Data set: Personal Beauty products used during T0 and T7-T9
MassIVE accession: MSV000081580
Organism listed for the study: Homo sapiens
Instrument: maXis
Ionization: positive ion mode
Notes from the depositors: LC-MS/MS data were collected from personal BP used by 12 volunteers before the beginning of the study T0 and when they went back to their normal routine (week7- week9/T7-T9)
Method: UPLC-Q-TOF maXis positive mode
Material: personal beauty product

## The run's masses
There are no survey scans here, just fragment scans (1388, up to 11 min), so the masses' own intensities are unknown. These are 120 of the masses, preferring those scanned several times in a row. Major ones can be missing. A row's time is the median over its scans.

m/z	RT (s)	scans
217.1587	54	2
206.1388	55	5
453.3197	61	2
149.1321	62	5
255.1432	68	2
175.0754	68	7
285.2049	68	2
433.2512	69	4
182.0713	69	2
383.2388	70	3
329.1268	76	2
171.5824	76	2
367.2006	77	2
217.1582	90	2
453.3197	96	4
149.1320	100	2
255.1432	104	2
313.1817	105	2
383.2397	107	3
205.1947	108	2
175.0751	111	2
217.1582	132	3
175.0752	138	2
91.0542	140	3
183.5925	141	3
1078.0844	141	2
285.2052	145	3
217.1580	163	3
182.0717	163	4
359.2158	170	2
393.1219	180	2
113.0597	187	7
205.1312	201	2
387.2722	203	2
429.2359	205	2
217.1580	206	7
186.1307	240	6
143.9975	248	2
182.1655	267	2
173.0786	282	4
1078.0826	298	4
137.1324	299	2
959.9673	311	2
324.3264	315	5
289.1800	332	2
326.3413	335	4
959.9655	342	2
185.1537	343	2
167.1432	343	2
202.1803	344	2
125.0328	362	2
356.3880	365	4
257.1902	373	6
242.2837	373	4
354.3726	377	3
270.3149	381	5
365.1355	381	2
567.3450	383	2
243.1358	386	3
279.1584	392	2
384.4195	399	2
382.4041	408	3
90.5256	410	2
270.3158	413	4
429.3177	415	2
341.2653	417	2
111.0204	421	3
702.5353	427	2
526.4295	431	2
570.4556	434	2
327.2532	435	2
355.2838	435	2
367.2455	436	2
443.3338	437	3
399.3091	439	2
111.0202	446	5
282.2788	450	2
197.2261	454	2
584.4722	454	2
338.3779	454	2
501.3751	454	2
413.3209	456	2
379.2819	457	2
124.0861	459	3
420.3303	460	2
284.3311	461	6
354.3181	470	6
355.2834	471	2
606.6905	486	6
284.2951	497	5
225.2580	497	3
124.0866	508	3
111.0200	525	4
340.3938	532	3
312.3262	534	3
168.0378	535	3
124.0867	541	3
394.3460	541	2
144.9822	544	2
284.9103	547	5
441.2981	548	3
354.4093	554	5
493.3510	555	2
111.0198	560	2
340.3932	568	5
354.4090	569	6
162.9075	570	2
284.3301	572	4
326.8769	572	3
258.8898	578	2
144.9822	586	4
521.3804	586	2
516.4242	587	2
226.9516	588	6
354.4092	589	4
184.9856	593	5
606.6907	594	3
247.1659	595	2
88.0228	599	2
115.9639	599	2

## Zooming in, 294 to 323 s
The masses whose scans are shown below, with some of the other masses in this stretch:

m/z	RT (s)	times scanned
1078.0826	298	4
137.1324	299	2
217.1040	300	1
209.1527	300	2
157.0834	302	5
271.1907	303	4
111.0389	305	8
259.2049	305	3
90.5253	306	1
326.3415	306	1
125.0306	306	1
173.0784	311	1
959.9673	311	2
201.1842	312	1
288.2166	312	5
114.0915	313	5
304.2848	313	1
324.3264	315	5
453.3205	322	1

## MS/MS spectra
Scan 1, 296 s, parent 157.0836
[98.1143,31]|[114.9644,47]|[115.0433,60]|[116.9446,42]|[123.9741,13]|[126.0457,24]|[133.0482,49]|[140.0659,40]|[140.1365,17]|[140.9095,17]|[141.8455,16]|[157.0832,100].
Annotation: Tentative composition C6H14NaO3+. This ion alone may not settle the call. Much of the strong signal is not assigned to this ion.

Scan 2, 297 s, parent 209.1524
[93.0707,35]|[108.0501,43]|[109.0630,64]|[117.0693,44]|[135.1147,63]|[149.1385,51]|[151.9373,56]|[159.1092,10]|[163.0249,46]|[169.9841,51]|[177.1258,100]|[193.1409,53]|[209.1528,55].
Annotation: Tentative composition C13H21O2+. This scan alone may not settle the call. Much of the strong signal is not assigned to this ion.

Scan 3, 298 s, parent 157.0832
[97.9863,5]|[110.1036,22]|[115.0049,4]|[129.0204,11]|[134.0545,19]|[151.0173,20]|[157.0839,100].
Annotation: Tentative composition C6H14NaO3+. This ion alone may not settle the call.

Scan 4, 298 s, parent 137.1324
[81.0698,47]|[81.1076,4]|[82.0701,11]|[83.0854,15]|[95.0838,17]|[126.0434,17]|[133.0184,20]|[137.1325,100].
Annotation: Fragment formulas: 83.0854 C6H11+, 81.0698 C6H9+. Composition C10H17+; not identified further.

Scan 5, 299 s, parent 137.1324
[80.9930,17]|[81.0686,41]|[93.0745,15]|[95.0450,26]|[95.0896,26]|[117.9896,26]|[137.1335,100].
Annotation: Composition C10H17+; not identified further.

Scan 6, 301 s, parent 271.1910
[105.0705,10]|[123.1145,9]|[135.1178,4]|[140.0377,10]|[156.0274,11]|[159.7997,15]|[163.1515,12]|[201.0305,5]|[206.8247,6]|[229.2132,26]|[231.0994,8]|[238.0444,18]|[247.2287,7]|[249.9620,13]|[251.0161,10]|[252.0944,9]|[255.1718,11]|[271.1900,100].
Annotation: Tentative composition C15H27O4+. This ion alone may not settle the call. Much of the strong signal is not assigned to this ion.

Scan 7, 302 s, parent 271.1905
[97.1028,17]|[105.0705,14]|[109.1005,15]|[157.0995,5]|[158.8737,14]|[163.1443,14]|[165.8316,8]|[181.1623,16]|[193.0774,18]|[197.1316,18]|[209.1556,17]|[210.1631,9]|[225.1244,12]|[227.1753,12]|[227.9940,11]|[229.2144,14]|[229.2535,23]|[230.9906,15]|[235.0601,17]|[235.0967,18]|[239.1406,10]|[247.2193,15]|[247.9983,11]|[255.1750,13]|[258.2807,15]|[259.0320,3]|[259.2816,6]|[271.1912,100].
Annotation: Fragment formulas: 109.1005 C8H13+, 105.0705 C8H9+. Tentative composition C15H27O4+. Much of the strong signal is not assigned to this ion.

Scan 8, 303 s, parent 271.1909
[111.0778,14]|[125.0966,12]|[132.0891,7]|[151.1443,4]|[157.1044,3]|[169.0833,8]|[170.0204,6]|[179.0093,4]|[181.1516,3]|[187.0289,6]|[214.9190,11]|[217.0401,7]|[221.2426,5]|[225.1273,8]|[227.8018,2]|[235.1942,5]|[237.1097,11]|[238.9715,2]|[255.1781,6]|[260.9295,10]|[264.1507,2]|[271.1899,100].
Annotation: Tentative composition C15H27O4+. This ion alone may not settle the call.

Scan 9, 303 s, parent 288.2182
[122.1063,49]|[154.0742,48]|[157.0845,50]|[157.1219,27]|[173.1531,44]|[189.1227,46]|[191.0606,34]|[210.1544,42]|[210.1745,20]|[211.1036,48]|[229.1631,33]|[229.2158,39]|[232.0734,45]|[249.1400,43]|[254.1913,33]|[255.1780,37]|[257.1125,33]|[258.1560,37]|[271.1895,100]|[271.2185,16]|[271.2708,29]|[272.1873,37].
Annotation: Peaks explained: 271.1895 C15H27O4+, 157.0845 C8H13O3+. Tentative composition C15H30NO4+. Much of the strong signal is not assigned to this ion.

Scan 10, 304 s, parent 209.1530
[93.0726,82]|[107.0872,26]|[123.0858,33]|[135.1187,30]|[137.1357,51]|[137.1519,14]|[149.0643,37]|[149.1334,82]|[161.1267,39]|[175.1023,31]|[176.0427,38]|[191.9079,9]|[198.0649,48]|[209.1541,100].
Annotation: Composition C13H21O2+; not identified further. This scan alone may not settle the call. Much of the strong signal is not assigned to this ion.

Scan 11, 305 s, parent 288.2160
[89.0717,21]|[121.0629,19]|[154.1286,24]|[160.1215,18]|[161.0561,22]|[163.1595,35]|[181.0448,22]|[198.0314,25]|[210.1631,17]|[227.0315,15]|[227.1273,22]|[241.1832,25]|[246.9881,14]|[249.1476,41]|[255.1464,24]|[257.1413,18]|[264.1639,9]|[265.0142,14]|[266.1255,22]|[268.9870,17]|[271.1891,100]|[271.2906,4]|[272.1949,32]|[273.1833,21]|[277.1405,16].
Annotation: Tentative composition C15H30NO4+. This scan alone may not settle the call. Much of the strong signal is not assigned to this ion.

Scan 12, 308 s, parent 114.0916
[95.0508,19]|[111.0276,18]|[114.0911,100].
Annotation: Composition C6H12NO+; not identified further. This scan alone may not settle the call.

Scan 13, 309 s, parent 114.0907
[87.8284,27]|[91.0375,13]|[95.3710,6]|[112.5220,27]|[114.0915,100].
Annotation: Composition C6H12NO+; not identified further. This scan alone may not settle the call.

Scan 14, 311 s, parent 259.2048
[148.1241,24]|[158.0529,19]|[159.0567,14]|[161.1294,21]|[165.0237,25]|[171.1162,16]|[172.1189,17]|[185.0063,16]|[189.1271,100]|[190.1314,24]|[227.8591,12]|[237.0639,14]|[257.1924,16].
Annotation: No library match. Ranked ion formulas (unconfirmed): C18H27O+ 0.12.

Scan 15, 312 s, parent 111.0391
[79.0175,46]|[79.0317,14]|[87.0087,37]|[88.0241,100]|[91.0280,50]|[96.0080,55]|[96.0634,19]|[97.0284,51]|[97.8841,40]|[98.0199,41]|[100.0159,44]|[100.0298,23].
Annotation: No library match. No confident formula.

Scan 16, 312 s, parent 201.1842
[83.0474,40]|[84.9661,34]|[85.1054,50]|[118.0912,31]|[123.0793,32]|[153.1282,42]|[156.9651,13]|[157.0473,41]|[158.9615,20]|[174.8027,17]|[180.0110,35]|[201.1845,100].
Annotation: Tentative composition C12H25O2+. This ion alone may not settle the call. Much of the strong signal is not assigned to this ion.

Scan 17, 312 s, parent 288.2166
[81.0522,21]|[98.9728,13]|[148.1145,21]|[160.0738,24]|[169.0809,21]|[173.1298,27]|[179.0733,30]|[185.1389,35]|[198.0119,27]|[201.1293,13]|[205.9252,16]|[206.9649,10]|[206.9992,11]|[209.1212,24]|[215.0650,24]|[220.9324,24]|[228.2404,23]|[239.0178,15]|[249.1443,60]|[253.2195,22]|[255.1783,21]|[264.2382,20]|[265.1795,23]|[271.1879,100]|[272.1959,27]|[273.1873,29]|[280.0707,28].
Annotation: Tentative composition C15H30NO4+. Much of the strong signal is not assigned to this ion.

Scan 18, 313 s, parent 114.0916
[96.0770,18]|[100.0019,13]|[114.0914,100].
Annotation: Composition C6H12NO+; not identified further. This scan alone may not settle the call.

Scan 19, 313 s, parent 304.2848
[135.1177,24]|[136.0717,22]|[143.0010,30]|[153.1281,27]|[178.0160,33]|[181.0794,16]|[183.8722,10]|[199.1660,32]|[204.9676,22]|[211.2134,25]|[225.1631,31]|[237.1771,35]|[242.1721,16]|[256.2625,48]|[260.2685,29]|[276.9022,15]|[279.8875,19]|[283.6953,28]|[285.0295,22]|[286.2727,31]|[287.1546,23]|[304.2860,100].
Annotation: Tentative composition C17H38NO3+.

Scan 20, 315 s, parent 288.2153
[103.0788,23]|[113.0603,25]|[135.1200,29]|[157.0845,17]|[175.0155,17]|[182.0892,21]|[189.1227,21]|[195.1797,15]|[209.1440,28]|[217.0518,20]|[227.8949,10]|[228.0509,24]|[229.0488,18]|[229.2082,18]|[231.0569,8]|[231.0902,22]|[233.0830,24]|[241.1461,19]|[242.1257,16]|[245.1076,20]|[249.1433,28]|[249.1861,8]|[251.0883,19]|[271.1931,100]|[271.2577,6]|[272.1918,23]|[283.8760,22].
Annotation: Tentative composition C15H30NO4+. This scan alone may not settle the call. Much of the strong signal is not assigned to this ion.

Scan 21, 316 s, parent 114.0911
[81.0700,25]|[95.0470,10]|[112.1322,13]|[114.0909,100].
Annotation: Composition C6H12NO+; not identified further.

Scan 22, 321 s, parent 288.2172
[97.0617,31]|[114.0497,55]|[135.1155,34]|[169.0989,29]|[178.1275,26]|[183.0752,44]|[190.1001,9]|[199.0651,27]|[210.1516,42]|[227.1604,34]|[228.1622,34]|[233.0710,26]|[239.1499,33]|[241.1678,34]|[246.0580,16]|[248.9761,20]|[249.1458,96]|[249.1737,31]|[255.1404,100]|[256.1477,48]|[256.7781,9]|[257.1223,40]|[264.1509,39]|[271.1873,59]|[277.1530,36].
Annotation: Tentative composition C15H30NO4+. Much of the strong signal is not assigned to this ion.

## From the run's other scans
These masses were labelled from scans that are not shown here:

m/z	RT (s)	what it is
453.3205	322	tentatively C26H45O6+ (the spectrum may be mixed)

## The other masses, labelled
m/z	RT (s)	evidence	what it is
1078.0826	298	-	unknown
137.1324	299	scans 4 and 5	probably C10H17+
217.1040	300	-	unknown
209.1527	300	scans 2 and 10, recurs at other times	tentatively C13H21O2+ (the spectrum may be mixed) (perhaps background, or a peak's tail)
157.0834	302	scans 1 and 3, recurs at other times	tentatively C6H14NaO3+ (the spectrum may be mixed) (perhaps background, or a peak's tail)
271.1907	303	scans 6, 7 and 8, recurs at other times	tentatively C15H27O4+ (the spectrum may be mixed) (perhaps background, or a peak's tail)
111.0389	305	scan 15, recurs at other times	unknown (perhaps background, or a peak's tail)
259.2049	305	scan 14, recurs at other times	unknown (perhaps background, or a peak's tail)
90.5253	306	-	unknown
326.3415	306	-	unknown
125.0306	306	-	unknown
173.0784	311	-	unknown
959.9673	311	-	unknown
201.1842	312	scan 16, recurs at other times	tentatively C12H25O2+ (the spectrum may be mixed) (perhaps background, or a peak's tail)
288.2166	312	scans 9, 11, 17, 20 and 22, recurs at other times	tentatively C15H30NO4+ (the spectrum may be mixed) (perhaps background, or a peak's tail)
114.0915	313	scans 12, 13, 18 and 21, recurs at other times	probably C6H12NO+ (perhaps background, or a peak's tail)
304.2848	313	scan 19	tentatively C17H38NO3+
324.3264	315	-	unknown